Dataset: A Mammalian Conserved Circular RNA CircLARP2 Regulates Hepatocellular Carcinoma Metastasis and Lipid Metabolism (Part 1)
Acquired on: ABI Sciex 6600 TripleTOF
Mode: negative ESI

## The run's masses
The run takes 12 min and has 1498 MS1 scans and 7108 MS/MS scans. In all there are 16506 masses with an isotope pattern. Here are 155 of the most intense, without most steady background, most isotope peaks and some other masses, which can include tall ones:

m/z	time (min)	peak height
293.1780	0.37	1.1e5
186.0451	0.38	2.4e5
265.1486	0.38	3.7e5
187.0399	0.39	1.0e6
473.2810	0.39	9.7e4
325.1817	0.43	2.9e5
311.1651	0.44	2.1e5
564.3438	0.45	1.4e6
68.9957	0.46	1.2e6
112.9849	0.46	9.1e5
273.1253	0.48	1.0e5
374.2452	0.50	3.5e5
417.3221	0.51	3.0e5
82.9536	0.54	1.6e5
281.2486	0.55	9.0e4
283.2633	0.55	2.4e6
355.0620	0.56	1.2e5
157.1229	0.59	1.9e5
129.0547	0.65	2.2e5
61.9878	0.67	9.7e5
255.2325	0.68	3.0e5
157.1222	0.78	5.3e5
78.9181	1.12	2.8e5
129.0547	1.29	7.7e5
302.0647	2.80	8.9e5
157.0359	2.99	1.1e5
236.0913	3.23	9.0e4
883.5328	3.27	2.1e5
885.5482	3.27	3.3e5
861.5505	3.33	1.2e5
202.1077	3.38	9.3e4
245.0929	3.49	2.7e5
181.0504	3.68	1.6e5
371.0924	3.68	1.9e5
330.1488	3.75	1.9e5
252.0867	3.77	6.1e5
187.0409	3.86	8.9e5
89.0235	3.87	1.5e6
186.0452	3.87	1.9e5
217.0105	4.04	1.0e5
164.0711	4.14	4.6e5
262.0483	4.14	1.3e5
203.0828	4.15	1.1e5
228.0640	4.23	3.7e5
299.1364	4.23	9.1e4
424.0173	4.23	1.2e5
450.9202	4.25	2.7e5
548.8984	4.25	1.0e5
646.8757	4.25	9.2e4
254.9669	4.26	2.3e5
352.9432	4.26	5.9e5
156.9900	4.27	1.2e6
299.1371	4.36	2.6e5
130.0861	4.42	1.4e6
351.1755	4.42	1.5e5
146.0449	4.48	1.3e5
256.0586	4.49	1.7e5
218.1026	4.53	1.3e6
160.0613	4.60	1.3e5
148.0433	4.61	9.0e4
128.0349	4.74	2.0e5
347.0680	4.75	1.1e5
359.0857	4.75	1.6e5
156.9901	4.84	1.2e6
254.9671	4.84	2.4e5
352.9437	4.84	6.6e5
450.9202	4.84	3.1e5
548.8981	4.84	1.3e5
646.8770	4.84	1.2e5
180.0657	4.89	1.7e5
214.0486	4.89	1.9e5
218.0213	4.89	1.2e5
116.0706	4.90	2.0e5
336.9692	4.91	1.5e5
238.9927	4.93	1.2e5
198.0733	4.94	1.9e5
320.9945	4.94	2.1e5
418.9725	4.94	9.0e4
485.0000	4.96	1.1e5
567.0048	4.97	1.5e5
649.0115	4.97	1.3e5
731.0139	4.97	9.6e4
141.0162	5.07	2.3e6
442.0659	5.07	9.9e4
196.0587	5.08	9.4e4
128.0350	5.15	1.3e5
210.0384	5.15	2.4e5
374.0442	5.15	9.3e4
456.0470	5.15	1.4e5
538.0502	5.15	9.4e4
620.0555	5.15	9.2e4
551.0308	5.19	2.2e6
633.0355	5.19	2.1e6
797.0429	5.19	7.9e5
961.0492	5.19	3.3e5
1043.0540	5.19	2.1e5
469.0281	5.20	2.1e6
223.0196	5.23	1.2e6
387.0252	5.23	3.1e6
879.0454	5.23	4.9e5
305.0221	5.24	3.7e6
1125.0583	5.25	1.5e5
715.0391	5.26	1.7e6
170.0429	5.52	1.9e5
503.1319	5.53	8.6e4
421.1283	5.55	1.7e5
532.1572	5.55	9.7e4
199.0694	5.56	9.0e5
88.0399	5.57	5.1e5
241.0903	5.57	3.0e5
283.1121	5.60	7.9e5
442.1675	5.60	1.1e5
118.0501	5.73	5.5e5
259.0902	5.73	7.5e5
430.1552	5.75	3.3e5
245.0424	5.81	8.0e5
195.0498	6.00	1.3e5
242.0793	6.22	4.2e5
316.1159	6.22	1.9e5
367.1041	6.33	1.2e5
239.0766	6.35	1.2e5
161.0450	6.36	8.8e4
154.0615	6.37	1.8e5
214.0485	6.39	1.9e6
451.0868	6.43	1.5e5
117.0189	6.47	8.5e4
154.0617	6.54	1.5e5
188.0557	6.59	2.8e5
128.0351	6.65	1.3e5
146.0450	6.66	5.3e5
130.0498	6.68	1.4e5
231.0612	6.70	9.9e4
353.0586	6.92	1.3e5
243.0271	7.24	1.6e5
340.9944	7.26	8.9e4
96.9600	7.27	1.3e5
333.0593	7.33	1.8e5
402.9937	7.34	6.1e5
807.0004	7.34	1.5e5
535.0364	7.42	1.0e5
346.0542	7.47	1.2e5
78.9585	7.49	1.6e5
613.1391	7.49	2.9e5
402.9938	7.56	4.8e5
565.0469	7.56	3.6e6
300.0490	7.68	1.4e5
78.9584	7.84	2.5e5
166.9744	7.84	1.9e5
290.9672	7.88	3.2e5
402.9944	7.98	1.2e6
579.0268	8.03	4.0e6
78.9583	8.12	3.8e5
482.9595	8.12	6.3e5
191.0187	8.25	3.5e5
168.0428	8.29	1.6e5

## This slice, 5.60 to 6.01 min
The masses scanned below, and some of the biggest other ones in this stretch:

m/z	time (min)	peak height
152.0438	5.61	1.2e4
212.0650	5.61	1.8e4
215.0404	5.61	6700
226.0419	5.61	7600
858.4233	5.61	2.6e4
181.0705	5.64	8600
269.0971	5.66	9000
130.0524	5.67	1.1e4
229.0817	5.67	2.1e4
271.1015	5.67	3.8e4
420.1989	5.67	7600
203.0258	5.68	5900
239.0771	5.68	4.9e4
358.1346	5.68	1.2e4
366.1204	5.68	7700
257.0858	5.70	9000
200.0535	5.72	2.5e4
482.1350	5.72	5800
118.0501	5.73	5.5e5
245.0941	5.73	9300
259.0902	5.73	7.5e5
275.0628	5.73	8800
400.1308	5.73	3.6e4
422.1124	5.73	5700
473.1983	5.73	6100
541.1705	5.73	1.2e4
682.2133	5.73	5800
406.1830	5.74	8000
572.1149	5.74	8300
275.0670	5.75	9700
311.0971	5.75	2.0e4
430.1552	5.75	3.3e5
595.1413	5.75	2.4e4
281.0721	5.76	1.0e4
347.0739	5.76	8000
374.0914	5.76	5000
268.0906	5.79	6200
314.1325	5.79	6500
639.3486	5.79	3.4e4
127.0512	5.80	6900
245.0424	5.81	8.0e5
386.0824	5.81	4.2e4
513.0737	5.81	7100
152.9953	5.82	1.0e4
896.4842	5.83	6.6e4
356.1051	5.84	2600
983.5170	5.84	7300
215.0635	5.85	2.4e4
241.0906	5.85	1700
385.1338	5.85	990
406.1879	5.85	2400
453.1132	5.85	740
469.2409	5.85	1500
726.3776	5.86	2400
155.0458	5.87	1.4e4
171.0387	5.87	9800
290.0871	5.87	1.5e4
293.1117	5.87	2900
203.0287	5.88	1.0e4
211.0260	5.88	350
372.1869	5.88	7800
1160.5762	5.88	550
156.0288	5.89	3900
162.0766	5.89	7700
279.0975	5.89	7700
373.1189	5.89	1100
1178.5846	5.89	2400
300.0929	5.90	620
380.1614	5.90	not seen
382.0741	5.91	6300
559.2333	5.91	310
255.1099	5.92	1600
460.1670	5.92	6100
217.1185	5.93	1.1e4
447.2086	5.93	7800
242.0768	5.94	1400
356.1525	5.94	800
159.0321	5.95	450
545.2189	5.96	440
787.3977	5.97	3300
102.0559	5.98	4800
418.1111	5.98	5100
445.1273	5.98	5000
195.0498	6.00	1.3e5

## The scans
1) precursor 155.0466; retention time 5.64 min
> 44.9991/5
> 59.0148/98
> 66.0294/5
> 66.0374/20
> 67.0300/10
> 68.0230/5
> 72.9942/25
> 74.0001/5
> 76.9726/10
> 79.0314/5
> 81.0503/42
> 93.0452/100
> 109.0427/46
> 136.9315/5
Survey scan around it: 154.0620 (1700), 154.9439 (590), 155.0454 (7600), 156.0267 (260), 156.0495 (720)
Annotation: The ion is C6H7N2O3-.
Assigned peaks: m/z 44.9991 CHO2-; m/z 59.0148 C2H3O2-; m/z 67.0300 C3H3N2-; m/z 72.9942 C2HO3-; m/z 79.0314 C4H3N2-; m/z 93.0452 C5H5N2-

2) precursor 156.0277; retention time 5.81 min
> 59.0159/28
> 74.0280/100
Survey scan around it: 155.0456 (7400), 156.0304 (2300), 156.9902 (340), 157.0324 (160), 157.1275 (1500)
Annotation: Ion formula probably C4H7NNaO4-. Another ion of the same compound would help confirm this. Some main peaks are unassigned, so the spectrum may be mixed.

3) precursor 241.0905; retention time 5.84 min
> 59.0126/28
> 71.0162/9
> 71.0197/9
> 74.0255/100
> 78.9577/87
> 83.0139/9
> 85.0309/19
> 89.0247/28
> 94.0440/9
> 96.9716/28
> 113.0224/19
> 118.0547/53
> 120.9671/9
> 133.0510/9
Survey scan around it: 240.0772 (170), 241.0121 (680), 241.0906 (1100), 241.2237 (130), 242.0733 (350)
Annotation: By mass alone: 89.0247 C3H5O3-, 85.0309 C4H5O2-, 83.0139 C4H3O2-, 74.0255 C2H4NO2-, 59.0126 C2H3O2-.

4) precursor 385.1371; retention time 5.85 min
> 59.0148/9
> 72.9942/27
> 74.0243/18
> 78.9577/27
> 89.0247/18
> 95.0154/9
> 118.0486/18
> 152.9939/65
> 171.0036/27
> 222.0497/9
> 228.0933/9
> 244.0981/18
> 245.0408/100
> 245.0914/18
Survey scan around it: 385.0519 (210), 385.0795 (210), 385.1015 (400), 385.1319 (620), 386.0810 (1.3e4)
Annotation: By mass alone: 89.0247 C3H5O3-, 74.0243 C2H4NO2-, 72.9942 C2HO3-, 59.0148 C2H3O2-.

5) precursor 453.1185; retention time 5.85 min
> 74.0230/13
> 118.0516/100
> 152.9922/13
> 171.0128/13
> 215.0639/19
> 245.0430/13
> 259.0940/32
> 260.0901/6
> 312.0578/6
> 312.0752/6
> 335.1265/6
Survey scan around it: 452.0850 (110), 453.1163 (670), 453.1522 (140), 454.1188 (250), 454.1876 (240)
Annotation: Tentative formulas, best first: C18H22N4O8P- 0.09.

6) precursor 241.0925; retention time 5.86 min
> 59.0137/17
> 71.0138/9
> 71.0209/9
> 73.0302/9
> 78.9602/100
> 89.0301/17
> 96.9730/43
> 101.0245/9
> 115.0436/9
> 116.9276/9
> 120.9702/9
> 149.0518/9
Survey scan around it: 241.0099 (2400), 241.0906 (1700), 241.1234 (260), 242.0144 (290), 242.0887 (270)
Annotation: By mass alone: 101.0245 C4H5O3-, 73.0302 C3H5O2-, 71.0138 C3H3O2-, 59.0137 C2H3O2-. The spectrum may be mixed.

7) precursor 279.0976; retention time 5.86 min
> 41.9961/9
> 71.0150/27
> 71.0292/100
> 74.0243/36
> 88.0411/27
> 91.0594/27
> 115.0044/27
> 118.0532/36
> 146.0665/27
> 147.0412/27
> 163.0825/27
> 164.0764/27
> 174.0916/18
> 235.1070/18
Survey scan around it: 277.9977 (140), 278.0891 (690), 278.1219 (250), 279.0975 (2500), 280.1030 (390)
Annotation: The ion is C13H15N2O5-. Likely class: Carboxylic acids and derivatives.
Assigned peaks: m/z 71.0150 C3H3O2-; m/z 74.0243 C2H4NO2-; m/z 88.0411 C3H6NO2-; m/z 115.0044 C4H3O4-; m/z 147.0412 C4H7N2O4-; m/z 174.0916 C11H12NO-; m/z 235.1070 C12H15N2O3-

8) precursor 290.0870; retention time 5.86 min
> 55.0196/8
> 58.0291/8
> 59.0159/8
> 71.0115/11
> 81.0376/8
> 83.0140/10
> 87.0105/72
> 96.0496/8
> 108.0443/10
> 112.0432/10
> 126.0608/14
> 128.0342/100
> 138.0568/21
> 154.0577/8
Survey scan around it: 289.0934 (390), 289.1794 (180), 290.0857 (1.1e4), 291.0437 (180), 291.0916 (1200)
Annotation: Likely formula C11H17NO8 ([M-H]-, ion C11H16NO8-).
Assigned peaks: m/z 55.0196 C3H3O-; m/z 58.0291 C2H4NO-; m/z 83.0140 C4H3O2-; m/z 108.0443 C6H6NO-; m/z 128.0342 C5H6NO3-; m/z 138.0568 C7H8NO2-

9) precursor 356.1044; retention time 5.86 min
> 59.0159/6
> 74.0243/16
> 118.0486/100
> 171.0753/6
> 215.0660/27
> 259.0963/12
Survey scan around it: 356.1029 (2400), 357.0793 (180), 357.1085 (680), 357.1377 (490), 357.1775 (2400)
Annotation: By mass alone: 74.0243 C2H4NO2-.

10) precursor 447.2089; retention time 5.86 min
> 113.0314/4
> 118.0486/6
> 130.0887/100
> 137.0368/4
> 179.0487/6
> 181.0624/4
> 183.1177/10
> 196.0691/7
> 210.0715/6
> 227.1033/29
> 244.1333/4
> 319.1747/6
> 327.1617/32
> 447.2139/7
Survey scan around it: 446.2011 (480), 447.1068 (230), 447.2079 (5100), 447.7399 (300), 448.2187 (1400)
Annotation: Likely formula C18H32N4O9 ([M-H]-, ion C18H31N4O9-).
Candidates for C18H32N4O9 [M-H]-, with the chance of each: CC(=O)NC1C(NC(=O)CC(N)C(=O)NC(CC(C)C)C(=O)O)OC(CO)C(O)C1O (in silico): 0.09; CCC(C)C(NC(=O)C(N)CC(=O)NC1OC(CO)C(O)C(O)C1NC(C)=O)C(=O)O (in silico): 0.04; something else: 0.87
Assigned peaks: m/z 130.0887 C6H12NO2-; m/z 137.0368 C6H5N2O2-; m/z 181.0624 C8H9N2O3-; m/z 183.1177 C14H15-; m/z 210.0715 C5H12N3O6-; m/z 227.1033 C10H15N2O4-; m/z 244.1333 C15H18NO2-; m/z 447.2139 C18H31N4O9- (precursor)

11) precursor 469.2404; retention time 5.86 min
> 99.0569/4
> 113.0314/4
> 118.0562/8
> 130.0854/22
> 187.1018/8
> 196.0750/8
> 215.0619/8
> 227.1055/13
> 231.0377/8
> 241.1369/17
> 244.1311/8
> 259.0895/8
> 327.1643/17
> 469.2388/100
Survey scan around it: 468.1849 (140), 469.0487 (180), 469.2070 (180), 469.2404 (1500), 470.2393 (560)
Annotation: By mass alone: 99.0569 C4H7N2O-.

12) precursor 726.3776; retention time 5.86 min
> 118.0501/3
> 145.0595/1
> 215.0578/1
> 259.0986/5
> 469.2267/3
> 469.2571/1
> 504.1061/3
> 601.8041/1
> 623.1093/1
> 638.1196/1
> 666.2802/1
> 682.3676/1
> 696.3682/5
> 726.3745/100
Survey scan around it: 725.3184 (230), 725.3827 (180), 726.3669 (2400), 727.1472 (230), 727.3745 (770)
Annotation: Tentative formulas, best first: C47H52NO6- 0.16. Losses from the precursor: CH2O to 696.3682. By mass alone: 118.0501 C4H8NO3-.

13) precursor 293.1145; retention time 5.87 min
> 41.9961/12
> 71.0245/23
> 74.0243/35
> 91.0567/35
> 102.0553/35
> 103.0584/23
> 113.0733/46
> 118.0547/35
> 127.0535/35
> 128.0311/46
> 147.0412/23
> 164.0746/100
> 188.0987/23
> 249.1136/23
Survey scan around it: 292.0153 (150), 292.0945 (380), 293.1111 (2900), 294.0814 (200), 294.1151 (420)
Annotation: Ion formula probably C14H17N2O5-.

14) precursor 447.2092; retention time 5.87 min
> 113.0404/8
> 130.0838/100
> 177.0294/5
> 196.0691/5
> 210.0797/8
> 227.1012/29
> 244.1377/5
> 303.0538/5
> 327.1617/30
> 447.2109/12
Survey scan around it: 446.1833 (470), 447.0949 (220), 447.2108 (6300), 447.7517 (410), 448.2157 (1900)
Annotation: Likely formula C18H32N4O9 ([M-H]-, ion C18H31N4O9-).

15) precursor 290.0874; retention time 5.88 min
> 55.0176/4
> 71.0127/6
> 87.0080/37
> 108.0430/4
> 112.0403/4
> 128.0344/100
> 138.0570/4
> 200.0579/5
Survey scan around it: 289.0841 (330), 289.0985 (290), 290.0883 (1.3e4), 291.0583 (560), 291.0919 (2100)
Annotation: Likely formula C11H17NO8 ([M-H]-, ion C11H16NO8-).
Assigned peaks: m/z 55.0176 C3H3O-; m/z 71.0127 C3H3O2-; m/z 87.0080 C3H3O3-; m/z 112.0403 C5H6NO2-; m/z 128.0344 C5H6NO3-; m/z 138.0570 C7H8NO2-; m/z 200.0579 C8H10NO5-

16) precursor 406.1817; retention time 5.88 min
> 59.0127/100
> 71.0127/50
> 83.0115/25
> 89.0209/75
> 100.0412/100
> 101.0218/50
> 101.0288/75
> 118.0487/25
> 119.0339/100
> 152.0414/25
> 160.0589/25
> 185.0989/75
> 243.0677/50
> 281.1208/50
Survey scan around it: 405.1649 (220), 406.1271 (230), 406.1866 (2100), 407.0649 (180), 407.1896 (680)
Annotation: By mass alone: 100.0412 C4H6NO2-, 71.0127 C3H3O2-, 59.0127 C2H3O2-.

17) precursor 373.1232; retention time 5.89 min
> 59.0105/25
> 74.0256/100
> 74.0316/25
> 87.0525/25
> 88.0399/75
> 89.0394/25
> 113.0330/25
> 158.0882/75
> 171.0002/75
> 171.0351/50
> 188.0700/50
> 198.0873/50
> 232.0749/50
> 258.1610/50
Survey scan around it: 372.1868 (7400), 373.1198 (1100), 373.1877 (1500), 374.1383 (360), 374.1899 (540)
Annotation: By mass alone: 89.0394 C7H5-, 88.0399 C3H6NO2-, 74.0256 C2H4NO2-. The spectrum may be mixed.

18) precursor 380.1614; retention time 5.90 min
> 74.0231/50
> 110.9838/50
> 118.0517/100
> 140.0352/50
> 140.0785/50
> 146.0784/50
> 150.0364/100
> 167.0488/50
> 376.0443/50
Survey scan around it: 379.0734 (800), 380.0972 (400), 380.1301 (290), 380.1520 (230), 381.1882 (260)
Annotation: Ion formula probably C21H22N3O4-. Some main peaks are unassigned, so the spectrum may be mixed.

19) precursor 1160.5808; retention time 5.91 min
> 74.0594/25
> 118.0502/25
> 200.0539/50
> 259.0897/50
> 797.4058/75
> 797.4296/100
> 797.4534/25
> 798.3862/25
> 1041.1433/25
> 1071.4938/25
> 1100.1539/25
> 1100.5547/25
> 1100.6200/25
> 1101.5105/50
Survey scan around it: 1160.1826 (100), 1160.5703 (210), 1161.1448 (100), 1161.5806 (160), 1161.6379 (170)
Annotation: Losses from the precursor: C3H9N to 1101.5105. By mass alone: 118.0502 C4H8NO3-. The spectrum may be mixed.

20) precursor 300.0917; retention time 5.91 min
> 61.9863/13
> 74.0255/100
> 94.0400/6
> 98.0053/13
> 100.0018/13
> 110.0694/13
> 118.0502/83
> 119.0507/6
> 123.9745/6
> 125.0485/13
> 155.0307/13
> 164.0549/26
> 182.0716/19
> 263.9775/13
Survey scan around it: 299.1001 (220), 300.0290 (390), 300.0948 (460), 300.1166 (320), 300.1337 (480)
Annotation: By mass alone: 118.0502 C4H8NO3-, 74.0255 C2H4NO2-.

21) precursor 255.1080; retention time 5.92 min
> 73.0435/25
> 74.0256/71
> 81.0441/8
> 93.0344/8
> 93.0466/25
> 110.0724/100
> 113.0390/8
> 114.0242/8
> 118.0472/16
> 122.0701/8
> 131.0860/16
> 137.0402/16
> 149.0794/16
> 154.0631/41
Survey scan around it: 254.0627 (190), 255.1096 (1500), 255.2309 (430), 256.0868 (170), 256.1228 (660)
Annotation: [M-H]- of C10H16N4O4; a weak lead is Thr-His, CC(O)C(N)C(=O)NC(Cc1cnc[nH]1)C(=O)O or something close to it.
Assigned peaks: m/z 74.0256 C2H4NO2-; m/z 93.0344 C6H5O-; m/z 93.0466 C5H5N2-; m/z 110.0724 C5H8N3-; m/z 154.0631 C6H8N3O2-

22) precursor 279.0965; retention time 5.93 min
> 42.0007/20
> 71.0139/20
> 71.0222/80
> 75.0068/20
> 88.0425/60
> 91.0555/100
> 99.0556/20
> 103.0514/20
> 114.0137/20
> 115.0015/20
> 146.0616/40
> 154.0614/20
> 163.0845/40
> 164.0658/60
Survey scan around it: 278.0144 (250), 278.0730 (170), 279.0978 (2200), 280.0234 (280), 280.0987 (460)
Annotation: By mass alone: 91.0555 C7H7-, 71.0139 C3H3O2-.

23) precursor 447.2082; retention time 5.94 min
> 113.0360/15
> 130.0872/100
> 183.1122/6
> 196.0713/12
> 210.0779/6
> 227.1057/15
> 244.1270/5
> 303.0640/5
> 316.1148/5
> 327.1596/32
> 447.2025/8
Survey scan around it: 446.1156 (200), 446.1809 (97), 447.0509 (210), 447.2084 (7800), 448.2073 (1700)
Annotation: Likely formula C18H32N4O9 ([M-H]-, ion C18H31N4O9-).
Candidates for C18H32N4O9 [M-H]-, with the chance of each: CC(=O)NC1C(NC(=O)CC(N)C(=O)NC(CC(C)C)C(=O)O)OC(CO)C(O)C1O (in silico): 0.09; CCC(C)C(NC(=O)C(N)CC(=O)NC1OC(CO)C(O)C(O)C1NC(C)=O)C(=O)O (in silico): 0.04; something else: 0.87
Assigned peaks: m/z 113.0360 C4H5N2O2-; m/z 130.0872 C6H12NO2-; m/z 183.1122 C9H15N2O2-; m/z 196.0713 C8H10N3O3-; m/z 210.0779 C10H12NO4-; m/z 316.1148 C12H18N3O7-

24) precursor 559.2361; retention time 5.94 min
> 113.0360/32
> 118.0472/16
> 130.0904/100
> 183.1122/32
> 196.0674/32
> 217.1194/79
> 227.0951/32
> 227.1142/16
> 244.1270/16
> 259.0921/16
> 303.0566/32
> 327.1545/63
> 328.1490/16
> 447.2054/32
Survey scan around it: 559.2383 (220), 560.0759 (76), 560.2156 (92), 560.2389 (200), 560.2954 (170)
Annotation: No confident match or formula. The spectrum may be mixed.

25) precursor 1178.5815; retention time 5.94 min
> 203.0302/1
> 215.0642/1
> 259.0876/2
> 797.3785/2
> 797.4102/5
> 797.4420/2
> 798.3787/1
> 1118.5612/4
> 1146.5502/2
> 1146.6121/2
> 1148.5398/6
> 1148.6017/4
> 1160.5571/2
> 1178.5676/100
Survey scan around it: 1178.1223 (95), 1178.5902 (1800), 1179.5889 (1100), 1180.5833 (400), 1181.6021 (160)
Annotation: Losses from the precursor: CH4O to 1146.5502, C2H4O2 to 1118.5612.

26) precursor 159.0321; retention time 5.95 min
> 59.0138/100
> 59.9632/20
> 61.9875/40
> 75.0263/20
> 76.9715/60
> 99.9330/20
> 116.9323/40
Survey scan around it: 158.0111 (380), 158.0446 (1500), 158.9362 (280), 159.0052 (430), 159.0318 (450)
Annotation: Likely inorganic or metal-containing ion. The spectrum may be mixed.

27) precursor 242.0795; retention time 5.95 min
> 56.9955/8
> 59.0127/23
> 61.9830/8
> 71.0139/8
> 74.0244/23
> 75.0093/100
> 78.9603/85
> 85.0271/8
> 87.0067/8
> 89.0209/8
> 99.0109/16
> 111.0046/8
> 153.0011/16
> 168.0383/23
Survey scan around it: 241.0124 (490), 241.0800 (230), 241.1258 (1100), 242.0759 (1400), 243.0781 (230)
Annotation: Likely formula C7H18NO6P ([M-H]-, ion C7H17NO6P-). Likely class: Organic phosphoric acids and derivatives. A better scan would help confirm this.
Assigned peaks: m/z 59.0127 C2H3O2-; m/z 71.0139 C3H3O2-; m/z 74.0244 C2H4NO2-; m/z 75.0093 C2H3O3-; m/z 78.9603 O3P-

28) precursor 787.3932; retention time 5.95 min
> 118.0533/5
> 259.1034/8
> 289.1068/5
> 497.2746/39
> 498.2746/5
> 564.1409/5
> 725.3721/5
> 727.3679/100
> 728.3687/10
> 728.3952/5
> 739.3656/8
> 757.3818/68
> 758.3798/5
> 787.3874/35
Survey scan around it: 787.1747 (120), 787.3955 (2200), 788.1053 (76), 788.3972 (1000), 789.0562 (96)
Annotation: Losses from the precursor: CH2O to 757.3818, C2H4O2 to 727.3679.

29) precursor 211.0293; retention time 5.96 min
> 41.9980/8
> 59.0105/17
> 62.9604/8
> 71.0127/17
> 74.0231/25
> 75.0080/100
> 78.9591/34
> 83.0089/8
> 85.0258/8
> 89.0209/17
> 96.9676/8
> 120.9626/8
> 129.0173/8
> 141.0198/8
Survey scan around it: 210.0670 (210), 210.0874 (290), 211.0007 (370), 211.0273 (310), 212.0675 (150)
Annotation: Tentative formulas, best first: C8H8N2O3P- 0.12. By mass alone: 75.0080 C2H3O3-. The spectrum may be mixed.

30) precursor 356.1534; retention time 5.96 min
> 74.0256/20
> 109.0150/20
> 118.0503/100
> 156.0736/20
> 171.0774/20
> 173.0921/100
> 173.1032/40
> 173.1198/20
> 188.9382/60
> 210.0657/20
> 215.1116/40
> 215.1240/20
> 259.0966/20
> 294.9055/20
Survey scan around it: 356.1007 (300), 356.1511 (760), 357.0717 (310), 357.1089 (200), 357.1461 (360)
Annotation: By mass alone: 173.1032 C6H13N4O2-, 118.0503 C4H8NO3-, 74.0256 C2H4NO2-.

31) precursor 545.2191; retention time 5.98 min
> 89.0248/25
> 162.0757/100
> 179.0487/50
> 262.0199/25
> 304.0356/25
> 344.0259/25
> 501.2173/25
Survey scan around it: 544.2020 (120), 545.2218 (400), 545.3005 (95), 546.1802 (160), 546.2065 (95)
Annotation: By mass alone: 89.0248 C3H5O3-. The spectrum may be mixed.

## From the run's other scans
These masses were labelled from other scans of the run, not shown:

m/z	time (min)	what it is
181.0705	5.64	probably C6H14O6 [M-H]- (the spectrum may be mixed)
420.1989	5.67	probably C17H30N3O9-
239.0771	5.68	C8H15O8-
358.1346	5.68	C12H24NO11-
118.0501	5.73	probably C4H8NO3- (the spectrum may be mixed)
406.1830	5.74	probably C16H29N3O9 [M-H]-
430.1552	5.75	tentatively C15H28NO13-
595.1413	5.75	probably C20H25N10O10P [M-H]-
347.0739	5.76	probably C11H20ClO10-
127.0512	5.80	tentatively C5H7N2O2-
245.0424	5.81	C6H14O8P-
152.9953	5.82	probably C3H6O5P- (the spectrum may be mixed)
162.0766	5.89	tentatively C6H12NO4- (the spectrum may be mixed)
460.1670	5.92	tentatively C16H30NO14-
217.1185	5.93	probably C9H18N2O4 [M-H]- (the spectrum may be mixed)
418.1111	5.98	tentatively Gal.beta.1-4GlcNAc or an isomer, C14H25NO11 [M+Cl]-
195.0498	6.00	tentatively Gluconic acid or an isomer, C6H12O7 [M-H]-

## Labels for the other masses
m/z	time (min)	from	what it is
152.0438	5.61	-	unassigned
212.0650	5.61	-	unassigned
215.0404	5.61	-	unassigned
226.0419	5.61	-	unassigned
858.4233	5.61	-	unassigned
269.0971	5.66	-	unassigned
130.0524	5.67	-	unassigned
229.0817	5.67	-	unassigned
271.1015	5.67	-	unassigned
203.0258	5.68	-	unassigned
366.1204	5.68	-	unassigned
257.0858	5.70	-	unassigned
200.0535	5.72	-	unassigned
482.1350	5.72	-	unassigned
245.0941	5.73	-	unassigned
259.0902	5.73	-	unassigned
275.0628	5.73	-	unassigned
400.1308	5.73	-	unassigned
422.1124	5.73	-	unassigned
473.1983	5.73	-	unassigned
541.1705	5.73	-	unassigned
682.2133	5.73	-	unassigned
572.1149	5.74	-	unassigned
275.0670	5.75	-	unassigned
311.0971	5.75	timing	probably [M-H]- of the molecule that gives 347.0739 (C11H20O10)
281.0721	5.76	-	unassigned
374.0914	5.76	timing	probably [M+NO3]- of the molecule that gives 347.0739 (C11H20O10)
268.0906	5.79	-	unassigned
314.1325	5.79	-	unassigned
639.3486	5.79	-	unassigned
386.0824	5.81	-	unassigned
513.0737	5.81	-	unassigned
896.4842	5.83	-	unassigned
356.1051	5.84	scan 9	unassigned
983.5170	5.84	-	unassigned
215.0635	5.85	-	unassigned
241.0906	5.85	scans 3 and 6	unassigned
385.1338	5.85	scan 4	unassigned
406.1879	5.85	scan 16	unassigned
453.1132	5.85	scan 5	unassigned
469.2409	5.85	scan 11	unassigned
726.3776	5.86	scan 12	unassigned
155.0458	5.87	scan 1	C6H7N2O3-
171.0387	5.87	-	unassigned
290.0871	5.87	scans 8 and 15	probably C11H17NO8 [M-H]-
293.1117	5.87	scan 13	tentatively C14H17N2O5-
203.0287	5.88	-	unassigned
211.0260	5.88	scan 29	unassigned
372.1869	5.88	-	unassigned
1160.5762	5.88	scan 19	unassigned
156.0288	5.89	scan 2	tentatively C4H7NNaO4- (the spectrum may be mixed)
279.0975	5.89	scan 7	C13H15N2O5-
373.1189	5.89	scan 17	unassigned
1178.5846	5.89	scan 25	unassigned
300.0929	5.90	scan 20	unassigned
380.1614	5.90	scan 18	tentatively C21H22N3O4- (the spectrum may be mixed) (not in the survey scan, so doubtful)
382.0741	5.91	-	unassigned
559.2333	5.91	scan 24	unassigned
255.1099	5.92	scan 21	tentatively Thr-His or an isomer, C10H16N4O4 [M-H]-
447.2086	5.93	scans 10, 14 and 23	probably C18H32N4O9 [M-H]-
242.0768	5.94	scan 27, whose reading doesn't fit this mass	unassigned
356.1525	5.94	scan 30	unassigned
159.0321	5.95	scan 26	probably an inorganic or metal-containing ion
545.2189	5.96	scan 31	unassigned
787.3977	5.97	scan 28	unassigned
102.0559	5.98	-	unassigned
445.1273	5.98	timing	probably [M+NO3]- of the molecule that gives 418.1111 (tentatively Gal.beta.1-4GlcNAc or an isomer)

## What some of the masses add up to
- At 5.76 min, 3 masses probably come from one molecule, C11H20O10: 347.0739 [M+Cl]-, 311.0971 [M-H]- and 374.0914 [M+NO3]-.
- At 5.98 min, 2 masses probably come from one molecule, tentatively Gal.beta.1-4GlcNAc or an isomer (C14H25NO11): 418.1111 [M+Cl]- and 445.1273 [M+NO3]-.